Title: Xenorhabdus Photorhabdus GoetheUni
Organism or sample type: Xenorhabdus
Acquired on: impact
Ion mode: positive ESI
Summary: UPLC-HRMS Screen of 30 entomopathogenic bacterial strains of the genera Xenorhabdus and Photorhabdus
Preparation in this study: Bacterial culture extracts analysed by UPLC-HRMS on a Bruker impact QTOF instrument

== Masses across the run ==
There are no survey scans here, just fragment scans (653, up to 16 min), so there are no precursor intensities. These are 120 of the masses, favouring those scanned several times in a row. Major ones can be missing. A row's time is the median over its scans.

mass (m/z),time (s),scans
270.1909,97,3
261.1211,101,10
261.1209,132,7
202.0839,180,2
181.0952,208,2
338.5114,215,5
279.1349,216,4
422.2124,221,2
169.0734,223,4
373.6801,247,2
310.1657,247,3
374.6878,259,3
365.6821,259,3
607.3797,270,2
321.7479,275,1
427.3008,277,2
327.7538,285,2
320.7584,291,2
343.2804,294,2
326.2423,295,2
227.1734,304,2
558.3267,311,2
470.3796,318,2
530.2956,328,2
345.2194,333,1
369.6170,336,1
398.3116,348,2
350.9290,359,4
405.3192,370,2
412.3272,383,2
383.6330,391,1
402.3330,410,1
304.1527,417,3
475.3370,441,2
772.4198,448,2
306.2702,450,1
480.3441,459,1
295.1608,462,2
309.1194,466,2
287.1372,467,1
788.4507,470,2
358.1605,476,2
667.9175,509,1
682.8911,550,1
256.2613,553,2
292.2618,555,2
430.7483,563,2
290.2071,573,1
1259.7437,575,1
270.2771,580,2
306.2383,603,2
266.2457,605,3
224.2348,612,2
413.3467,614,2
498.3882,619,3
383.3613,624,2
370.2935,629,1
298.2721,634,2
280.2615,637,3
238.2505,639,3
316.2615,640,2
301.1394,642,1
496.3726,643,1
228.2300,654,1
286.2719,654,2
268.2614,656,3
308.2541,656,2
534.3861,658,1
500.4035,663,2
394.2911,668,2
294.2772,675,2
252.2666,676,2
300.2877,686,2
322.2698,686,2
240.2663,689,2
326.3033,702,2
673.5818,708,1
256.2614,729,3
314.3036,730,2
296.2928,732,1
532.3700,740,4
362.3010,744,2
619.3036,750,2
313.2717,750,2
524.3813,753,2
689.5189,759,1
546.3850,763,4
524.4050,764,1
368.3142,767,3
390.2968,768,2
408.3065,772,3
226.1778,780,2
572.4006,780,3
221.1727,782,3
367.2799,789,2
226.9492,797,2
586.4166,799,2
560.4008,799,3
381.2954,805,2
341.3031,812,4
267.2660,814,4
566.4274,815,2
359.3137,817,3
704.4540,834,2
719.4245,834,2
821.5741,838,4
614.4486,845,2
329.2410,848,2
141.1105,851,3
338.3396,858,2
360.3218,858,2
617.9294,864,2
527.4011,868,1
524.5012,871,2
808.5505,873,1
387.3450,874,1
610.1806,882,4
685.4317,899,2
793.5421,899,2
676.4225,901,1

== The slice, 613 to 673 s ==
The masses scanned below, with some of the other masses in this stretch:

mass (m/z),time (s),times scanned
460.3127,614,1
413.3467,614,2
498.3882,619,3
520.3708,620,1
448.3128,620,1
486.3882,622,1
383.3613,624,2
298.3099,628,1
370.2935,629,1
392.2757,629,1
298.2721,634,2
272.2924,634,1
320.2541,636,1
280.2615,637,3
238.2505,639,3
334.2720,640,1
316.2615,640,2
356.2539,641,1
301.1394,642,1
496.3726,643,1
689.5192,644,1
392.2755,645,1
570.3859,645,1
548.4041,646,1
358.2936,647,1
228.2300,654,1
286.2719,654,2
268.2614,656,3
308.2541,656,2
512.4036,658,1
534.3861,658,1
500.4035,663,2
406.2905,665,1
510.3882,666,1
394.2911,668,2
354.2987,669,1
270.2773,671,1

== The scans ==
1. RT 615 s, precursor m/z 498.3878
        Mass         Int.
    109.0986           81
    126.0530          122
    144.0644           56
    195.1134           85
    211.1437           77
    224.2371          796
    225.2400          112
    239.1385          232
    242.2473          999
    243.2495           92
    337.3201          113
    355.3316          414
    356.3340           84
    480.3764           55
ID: Tentative formulas, best first: C27H52N3O5+, score 0.45.

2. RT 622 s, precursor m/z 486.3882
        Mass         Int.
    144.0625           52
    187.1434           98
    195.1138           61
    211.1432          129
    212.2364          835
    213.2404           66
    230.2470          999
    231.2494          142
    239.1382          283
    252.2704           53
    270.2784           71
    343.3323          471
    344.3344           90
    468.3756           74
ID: Tentative formulas, best first: C26H52N3O5+, score 0.49.

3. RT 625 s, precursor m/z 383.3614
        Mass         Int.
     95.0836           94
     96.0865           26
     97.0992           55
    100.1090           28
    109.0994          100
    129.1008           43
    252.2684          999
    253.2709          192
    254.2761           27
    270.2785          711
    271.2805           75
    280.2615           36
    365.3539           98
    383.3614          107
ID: Tentative formulas, best first: C23H47N2O2+, score 0.88. The first would be C23H46N2O2 as [M+H]+. Assuming C23H47N2O2+: assigned product ions: 270.2785 C17H36NO+, 252.2684 C17H34N+, 109.0994 C8H13+, 97.0992 C7H13+, 95.0836 C7H11+.

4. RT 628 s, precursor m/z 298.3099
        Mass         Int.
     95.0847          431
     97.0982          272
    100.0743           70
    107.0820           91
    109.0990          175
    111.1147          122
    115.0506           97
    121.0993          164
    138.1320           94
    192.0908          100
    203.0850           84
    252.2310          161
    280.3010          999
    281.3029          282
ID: Composition C19H40NO+; not identified further.

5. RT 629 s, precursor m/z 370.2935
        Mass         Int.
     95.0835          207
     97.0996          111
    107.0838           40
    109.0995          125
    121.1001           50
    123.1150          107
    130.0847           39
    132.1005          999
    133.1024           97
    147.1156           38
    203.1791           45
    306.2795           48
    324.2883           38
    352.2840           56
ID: Best ion formula, uncertain: C21H40NO4+. Class: Carboxylic acids and derivatives.
Peak assignments:
- 95.0835: C7H11+
- 97.0996: C7H13+
- 107.0838: C8H11+
- 109.0995: C8H13+
- 121.1001: C9H13+
- 123.1150: C9H15+
- 132.1005: C6H14NO2+
- 203.1791: C15H23+
- 306.2795: C20H36NO+ (loss of CH2O2 + H2O)
- 352.2840: C21H38NO3+ (loss of H2O)

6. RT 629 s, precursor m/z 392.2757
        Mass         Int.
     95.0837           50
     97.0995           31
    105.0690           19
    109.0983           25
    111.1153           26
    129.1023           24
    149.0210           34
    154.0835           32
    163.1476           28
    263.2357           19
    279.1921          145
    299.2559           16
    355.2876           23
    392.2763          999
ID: Best ion formula, uncertain: C21H39NNaO4+. Class: Carboxylic acids and derivatives. This ion alone may not settle the call.
Peak assignments:
- 97.0995: C7H13+
- 105.0690: C8H9+
- 111.1153: C8H15+
- 163.1476: C12H19+
- 263.2357: C18H31O+
- 299.2559: C18H35O3+ (loss of C3H4NNaO)
- 392.2763: C21H39NNaO4+ (precursor)

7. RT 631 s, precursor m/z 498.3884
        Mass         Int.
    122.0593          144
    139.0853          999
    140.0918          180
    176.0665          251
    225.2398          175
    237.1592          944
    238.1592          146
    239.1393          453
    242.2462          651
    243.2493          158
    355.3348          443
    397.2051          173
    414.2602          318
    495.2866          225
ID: Unassigned.

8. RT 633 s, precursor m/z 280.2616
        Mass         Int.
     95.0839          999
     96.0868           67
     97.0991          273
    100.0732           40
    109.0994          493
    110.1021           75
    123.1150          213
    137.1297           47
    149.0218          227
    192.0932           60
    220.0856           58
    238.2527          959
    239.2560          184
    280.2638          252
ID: Tentative formulas, best first: C18H34NO+, score 0.72. Assuming C18H34NO+: fragment formulas: 238.2527 C16H32N+, 137.1297 C10H17+, 123.1150 C9H15+, 109.0994 C8H13+, 97.0991 C7H13+, 95.0839 C7H11+.

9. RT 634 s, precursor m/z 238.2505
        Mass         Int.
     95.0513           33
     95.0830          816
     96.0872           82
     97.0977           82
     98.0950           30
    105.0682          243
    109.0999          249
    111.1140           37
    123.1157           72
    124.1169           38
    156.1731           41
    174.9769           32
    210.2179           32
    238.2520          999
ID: Best ion formula, uncertain: C16H32N+.
Peak assignments:
- 95.0830: C7H11+
- 109.0999: C8H13+
- 111.1140: C8H15+
- 123.1157: C9H15+
- 156.1731: C10H22N+ (loss of C6H10)
- 238.2520: C16H32N+ (precursor)

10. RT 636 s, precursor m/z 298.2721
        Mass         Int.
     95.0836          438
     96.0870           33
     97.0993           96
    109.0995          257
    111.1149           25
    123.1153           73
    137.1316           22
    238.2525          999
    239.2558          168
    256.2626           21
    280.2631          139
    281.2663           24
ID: Ion C18H36NO2+, likely [M+H]+ of C18H35NO2; structure open.
Ranked candidates for C18H35NO2 [M+H]+:
- 0.12 CC(=O)NCCCCCCCC=CCCCCCCCO (in silico)
- 0.03 C=CCCCCCCCCCCCC(O)C(C)NC(C)=O (in silico)
- 0.85 none of these
Peak assignments:
- 95.0836: C7H11+
- 97.0993: C7H13+
- 109.0995: C8H13+
- 123.1153: C9H15+
- 238.2525: C16H32N+ (loss of C2H4O2)
- 280.2631: C18H34NO+ (loss of H2O)

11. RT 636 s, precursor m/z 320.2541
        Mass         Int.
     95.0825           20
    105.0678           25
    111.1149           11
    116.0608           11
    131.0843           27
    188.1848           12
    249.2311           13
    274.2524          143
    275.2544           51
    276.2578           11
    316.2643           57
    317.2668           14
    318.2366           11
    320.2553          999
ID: Appears at about the same time as scan 10, and together they fit one molecule, C18H35NO2, as [M+H]+ there and [M+Na]+ here. So this ion is probably C18H35NNaO2+.

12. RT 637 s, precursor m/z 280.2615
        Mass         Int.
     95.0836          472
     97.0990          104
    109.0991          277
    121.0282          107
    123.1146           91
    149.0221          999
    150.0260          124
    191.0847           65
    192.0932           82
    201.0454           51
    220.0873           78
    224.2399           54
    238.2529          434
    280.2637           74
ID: Appears at about the same time as scan 10, and the two masses fit one molecule, C18H35NO2, as [M+H]+ there and [M+H-H2O]+ here. That would make the ion C18H34NO+.
Peak assignments:
- 95.0836: C7H11+
- 97.0990: C7H13+
- 109.0991: C8H13+
- 123.1146: C9H15+
- 238.2529: C16H32N+ (loss of C2H2O)
- 280.2637: C18H34NO+ (precursor)

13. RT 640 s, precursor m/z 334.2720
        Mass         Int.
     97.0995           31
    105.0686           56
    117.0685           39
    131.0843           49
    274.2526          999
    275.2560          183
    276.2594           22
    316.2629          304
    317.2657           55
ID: Ion C21H36NO2+, likely [M+H]+ of C21H35NO2; structure open.
Peak assignments:
- 105.0686: C8H9+
- 131.0843: C10H11+
- 274.2526: C19H32N+ (loss of C2H4O2)
- 316.2629: C21H34NO+ (loss of H2O)

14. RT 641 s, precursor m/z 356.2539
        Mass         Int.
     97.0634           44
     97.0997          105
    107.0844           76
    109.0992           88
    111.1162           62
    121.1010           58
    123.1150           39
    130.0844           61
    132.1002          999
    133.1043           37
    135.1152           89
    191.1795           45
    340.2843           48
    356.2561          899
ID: Comes out with scan 13, and together they fit one molecule, C21H35NO2, as [M+H]+ there and [M+Na]+ here. So this ion is probably C21H35NNaO2+.
Peak assignments:
- 97.0634: C6H9O+
- 97.0997: C7H13+
- 107.0844: C8H11+
- 111.1162: C8H15+
- 121.1010: C9H13+
- 130.0844: C6H12NO2+
- 132.1002: C6H14NO2+
- 135.1152: C10H15+
- 191.1795: C14H23+
- 356.2561: C21H35NNaO2+ (precursor)

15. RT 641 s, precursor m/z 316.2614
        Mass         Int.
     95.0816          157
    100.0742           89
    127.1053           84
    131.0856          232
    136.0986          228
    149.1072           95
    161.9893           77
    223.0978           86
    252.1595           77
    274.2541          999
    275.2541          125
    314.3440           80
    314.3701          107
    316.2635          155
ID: Elutes with scan 13, and together they fit one molecule, C21H35NO2, as [M+H]+ there and [M+H-H2O]+ here. From this scan alone: No annotation.

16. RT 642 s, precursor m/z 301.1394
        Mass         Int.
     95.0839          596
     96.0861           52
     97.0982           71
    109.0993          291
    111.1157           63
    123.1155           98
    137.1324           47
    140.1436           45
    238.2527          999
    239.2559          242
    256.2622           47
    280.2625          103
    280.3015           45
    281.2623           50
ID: Best ion formula, uncertain: C16H22NaO4+. Some main peaks are unassigned, so the spectrum may be mixed.

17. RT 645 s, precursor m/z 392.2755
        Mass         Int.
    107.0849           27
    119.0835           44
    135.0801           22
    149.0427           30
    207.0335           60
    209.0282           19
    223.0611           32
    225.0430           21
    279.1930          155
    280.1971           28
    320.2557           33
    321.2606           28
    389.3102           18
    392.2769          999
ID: Ion C21H39NNaO4+, likely [M+Na]+ of C21H39NO4; structure open. This ion alone may not settle the call.
Peak assignments:
- 107.0849: C8H11+
- 135.0801: C9H11O+
- 392.2769: C21H39NNaO4+ (precursor)

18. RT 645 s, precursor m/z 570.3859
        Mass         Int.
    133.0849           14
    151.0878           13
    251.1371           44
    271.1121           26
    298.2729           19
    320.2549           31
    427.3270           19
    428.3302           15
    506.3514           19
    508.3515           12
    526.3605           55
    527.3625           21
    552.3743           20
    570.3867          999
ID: Losses from the precursor: H2O to 552.3743. Tentative formulas, best first: C33H52N3O5+, score 0.23.

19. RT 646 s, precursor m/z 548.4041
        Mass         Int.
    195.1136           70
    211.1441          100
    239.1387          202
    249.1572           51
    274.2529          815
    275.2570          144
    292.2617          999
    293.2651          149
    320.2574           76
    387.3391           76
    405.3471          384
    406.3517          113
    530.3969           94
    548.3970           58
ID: Tentative formulas, best first: C31H54N3O5+, score 0.52. The first would be C31H53N3O5 as [M+H]+. Assuming C31H54N3O5+: assigned product ions: 387.3391 C23H47O4+, 320.2574 C20H34NO2+, 292.2617 C19H34NO+, 274.2529 C19H32N+, 249.1572 C14H21N2O2+, 195.1136 C15H15+.

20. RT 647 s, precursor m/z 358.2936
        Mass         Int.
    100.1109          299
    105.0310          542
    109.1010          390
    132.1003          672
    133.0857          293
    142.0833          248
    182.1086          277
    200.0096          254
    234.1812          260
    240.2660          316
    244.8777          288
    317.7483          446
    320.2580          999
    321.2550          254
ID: Best ion formula, uncertain: C20H40NO4+.

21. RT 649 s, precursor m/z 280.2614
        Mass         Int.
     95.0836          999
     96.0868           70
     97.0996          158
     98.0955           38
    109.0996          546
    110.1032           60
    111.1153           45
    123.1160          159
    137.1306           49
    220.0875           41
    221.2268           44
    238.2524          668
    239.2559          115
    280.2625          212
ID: This mass peaks at the same time as that of scan 10, and together they fit one molecule, C18H35NO2, as [M+H]+ there and [M+H-H2O]+ here. That would make the ion C18H34NO+.
Peak assignments:
- 95.0836: C7H11+
- 97.0996: C7H13+
- 109.0996: C8H13+
- 111.1153: C8H15+
- 123.1160: C9H15+
- 137.1306: C10H17+
- 221.2268: C16H29+ (loss of C2H5NO)
- 238.2524: C16H32N+ (loss of C2H2O)
- 280.2625: C18H34NO+ (precursor)

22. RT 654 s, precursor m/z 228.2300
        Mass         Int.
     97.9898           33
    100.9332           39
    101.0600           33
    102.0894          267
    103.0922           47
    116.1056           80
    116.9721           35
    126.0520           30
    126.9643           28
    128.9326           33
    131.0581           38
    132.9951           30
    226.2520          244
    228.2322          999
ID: Best ion formula, uncertain: C14H30NO+.

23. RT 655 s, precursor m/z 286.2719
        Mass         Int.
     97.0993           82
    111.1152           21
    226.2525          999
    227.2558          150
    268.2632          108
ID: Ion C17H36NO2+, likely [M+H]+ of C17H35NO2; structure open.
Peak assignments:
- 97.0993: C7H13+
- 226.2525: C15H32N+ (loss of C2H4O2)
- 268.2632: C17H34NO+ (loss of H2O)

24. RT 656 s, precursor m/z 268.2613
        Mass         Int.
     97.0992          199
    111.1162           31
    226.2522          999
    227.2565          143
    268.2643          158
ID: Comes out with scan 23, and the two masses fit one molecule, C17H35NO2, as [M+H]+ there and [M+H-H2O]+ here. So this ion is probably C17H34NO+.
Ranked candidates for C17H33NO [M+H]+:
- 0.10 CCCCC=CCCCCCCCCCNC(C)=O (in silico)
- 0.90 none of these
Peak assignments:
- 97.0992: C7H13+
- 226.2522: C15H32N+ (loss of C2H2O)

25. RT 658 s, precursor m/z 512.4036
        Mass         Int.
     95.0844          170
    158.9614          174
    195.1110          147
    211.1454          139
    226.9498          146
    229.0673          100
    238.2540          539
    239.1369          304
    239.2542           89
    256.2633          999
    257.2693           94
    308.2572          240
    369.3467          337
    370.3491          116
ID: Best ion formula, uncertain: C28H54N3O5+.
Peak assignments:
- 95.0844: C7H11+
- 195.1110: C10H15N2O2+
- 211.1454: C16H19+
- 239.1369: C12H19N2O3+
- 256.2633: C16H34NO+
- 308.2572: C19H34NO2+

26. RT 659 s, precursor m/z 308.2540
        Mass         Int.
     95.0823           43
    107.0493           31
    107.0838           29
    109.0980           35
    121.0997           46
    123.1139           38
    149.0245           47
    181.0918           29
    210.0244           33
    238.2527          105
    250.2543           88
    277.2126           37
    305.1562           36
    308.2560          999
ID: Comes out with scan 23, and together they fit one molecule, C17H35NO2, as [M+H]+ there and [M+Na]+ here. That would make the ion C17H35NNaO2+.

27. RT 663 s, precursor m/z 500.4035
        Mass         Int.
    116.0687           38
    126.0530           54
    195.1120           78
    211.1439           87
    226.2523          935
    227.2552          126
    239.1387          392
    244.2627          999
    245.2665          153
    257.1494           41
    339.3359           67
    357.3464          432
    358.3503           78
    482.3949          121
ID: Best ion formula, uncertain: C27H54N3O5+.
Peak assignments:
- 126.0530: C6H8NO2+
- 195.1120: C10H15N2O2+
- 226.2523: C15H32N+
- 244.2627: C15H34NO+
- 339.3359: C21H43N2O+
- 482.3949: C27H52N3O4+ (loss of H2O)

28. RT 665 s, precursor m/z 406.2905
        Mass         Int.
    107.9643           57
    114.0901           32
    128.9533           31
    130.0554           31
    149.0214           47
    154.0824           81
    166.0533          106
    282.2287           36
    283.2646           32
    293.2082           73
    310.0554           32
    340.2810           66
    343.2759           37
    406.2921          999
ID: Best ion formula, uncertain: C22H41NNaO4+. This ion alone may not settle the call.

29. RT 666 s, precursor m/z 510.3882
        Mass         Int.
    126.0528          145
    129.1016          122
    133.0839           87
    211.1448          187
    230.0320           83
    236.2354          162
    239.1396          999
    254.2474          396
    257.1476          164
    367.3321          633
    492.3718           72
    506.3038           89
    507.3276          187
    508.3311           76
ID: Tentative formulas, best first: C26H57NO6P+, score 0.14; C28H52N3O5+, score 0.10.

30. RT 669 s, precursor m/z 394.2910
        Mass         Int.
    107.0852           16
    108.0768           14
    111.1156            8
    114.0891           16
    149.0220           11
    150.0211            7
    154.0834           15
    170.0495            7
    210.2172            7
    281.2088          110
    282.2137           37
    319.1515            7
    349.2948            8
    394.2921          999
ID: Tentative formulas, best first: C23H40NO4+, score 0.80. Assuming C23H40NO4+: fragment formulas: 281.2088 C17H29O3+, 210.2172 C14H28N+, 154.0834 C8H12NO2+, 149.0220 C8H5O3+, 114.0891 C6H12NO+, 111.1156 C8H15+, 107.0852 C8H11+.

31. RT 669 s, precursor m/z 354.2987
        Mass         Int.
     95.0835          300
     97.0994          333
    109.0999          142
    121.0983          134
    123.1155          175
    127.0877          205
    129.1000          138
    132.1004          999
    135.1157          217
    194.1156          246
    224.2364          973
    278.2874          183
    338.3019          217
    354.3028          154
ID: A weak lead: FA 15:1 amide of leucine, C21H39NO3, [M+H]+.
Peak assignments:
- 95.0835: C7H11+
- 97.0994: C7H13+
- 109.0999: C8H13+
- 121.0983: C9H13+
- 123.1155: C9H15+
- 132.1004: C6H14NO2+
- 135.1157: C10H15+
- 194.1156: C11H16NO2+
- 224.2364: C15H30N+

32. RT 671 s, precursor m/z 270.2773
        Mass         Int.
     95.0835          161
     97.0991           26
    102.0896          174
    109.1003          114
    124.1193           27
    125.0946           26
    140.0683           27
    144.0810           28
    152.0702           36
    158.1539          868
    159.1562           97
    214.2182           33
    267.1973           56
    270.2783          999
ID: Ion C17H36NO+, likely [M+H]+ of C17H35NO; structure open. This scan alone may not settle the call.
Ranked candidates for C17H35NO [M+H]+:
- 0.10 N-octylnonanamide, CCCCCCCCNC(=O)CCCCCCCC
- 0.10 N-dodecylpentanamide, CCCCCCCCCCCCNC(=O)CCCC
- 0.80 none of these
Peak assignments:
- 95.0835: C7H11+
- 102.0896: C5H12NO+
- 109.1003: C8H13+
- 158.1539: C9H20NO+
- 270.2783: C17H36NO+ (precursor)

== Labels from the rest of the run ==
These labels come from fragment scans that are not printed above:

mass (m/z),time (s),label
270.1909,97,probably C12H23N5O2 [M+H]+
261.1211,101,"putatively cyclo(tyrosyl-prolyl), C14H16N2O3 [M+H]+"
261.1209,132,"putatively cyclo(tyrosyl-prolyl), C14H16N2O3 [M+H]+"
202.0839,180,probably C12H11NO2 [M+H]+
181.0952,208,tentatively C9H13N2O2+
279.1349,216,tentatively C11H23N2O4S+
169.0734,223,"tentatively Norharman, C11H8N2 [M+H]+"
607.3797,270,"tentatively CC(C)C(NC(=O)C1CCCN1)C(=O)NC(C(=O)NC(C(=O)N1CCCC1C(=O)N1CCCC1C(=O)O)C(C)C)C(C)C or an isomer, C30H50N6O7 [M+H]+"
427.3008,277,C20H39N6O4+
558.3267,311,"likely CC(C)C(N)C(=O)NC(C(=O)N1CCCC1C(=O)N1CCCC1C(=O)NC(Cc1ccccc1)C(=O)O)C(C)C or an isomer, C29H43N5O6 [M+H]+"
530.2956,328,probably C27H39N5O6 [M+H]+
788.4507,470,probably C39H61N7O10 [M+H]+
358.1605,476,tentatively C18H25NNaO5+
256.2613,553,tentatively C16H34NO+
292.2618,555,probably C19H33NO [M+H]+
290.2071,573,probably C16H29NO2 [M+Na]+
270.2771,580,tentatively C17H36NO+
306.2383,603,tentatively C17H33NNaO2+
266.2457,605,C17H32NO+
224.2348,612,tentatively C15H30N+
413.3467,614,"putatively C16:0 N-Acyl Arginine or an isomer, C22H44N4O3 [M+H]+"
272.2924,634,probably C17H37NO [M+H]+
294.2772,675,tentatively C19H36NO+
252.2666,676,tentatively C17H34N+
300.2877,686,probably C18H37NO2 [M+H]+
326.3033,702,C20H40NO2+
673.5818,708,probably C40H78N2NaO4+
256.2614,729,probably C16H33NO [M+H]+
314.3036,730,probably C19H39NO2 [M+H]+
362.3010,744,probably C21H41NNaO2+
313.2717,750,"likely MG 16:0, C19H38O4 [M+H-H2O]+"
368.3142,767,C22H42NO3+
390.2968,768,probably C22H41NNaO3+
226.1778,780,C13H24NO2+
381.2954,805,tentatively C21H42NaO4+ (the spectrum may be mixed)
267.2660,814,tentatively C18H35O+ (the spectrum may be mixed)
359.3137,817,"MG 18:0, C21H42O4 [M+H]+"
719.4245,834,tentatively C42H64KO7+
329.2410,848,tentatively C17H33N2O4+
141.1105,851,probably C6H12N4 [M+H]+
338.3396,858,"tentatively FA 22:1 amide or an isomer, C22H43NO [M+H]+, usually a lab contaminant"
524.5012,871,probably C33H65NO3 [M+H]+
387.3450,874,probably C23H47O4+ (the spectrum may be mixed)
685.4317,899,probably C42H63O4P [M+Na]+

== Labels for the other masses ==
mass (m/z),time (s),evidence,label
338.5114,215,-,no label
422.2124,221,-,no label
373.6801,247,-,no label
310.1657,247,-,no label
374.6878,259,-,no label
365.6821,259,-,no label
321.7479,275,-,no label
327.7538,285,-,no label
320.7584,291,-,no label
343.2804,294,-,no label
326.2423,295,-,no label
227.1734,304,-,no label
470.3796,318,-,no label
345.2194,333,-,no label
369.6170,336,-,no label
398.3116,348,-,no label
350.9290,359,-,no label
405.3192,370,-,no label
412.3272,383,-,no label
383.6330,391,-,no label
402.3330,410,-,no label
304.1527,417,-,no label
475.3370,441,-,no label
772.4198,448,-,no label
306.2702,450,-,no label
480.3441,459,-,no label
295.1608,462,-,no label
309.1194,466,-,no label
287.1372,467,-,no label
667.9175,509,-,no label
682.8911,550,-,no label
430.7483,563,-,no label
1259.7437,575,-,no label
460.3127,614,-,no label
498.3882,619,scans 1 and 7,no label
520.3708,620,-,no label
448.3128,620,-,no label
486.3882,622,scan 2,no label
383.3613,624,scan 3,no label
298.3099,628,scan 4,probably C19H40NO+
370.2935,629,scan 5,tentatively C21H40NO4+
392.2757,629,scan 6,tentatively C21H39NNaO4+
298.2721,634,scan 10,probably C18H35NO2 [M+H]+
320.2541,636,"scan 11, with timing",probably [M+Na]+ of the molecule that gives 298.2721 (C18H35NO2)
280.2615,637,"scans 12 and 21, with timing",probably [M+H-H2O]+ of the molecule that gives 298.2721 (C18H35NO2)
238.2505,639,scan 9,tentatively C16H32N+
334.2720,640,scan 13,probably C21H35NO2 [M+H]+
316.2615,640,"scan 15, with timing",probably [M+H-H2O]+ of the molecule that gives 334.2720 (C21H35NO2)
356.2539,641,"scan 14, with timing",probably [M+Na]+ of the molecule that gives 334.2720 (C21H35NO2)
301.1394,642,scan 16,tentatively C16H22NaO4+ (the spectrum may be mixed)
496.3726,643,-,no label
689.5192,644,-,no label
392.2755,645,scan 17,probably C21H39NO4 [M+Na]+
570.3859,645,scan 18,no label
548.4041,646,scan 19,no label
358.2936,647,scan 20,tentatively C20H40NO4+
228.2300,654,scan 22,tentatively C14H30NO+
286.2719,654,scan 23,probably C17H35NO2 [M+H]+
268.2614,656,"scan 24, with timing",probably [M+H-H2O]+ of the molecule that gives 286.2719 (C17H35NO2)
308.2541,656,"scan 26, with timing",probably [M+Na]+ of the molecule that gives 286.2719 (C17H35NO2)
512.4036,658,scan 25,tentatively C28H54N3O5+
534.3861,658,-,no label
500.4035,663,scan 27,tentatively C27H54N3O5+
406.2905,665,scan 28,tentatively C22H41NNaO4+
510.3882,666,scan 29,no label
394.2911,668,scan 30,no label
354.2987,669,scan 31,"tentatively FA 15:1 amide of leucine, C21H39NO3 [M+H]+"
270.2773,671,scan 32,probably C17H35NO [M+H]+
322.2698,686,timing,probably [M+Na]+ of the molecule that gives 300.2877 (C18H37NO2)
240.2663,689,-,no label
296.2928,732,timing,probably [M+H-H2O]+ of the molecule that gives 314.3036 (C19H39NO2)
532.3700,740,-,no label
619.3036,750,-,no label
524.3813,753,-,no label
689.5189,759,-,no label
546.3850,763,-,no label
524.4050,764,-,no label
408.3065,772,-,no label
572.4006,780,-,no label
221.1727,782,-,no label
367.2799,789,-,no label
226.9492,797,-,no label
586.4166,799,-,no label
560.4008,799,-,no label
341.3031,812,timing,probably [M+H-H2O]+ of the molecule that gives 359.3137 (MG 18:0)
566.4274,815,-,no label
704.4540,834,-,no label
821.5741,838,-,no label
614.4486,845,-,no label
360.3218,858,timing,"probably [M+Na]+ of the molecule that gives 338.3396 (tentatively FA 22:1 amide or an isomer), usually a lab contaminant"
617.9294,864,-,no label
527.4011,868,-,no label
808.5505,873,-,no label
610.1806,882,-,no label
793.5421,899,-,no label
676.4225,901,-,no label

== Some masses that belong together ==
- At 634 s, 3 masses probably come from one molecule, C18H35NO2: 298.2721 [M+H]+, 320.2541 [M+Na]+ and 280.2615 [M+H-H2O]+.
- At 640 s, 3 masses probably come from one molecule, C21H35NO2: 334.2720 [M+H]+, 356.2539 [M+Na]+ and 316.2615 [M+H-H2O]+.
- At 654 s, 3 masses probably come from one molecule, C17H35NO2: 286.2719 [M+H]+, 308.2541 [M+Na]+ and 268.2614 [M+H-H2O]+.
- At 686 s, 2 masses probably come from one molecule, C18H37NO2: 300.2877 [M+H]+ and 322.2698 [M+Na]+.
- At 730 s, 2 masses probably come from one molecule, C19H39NO2: 314.3036 [M+H]+ and 296.2928 [M+H-H2O]+.
- At 817 s, 2 masses probably come from one molecule, MG 18:0 (C21H42O4): 359.3137 [M+H]+ and 341.3031 [M+H-H2O]+.
- At 858 s, 2 masses probably come from one molecule, tentatively FA 22:1 amide or an isomer (C22H43NO), usually a lab contaminant: 338.3396 [M+H]+ and 360.3218 [M+Na]+.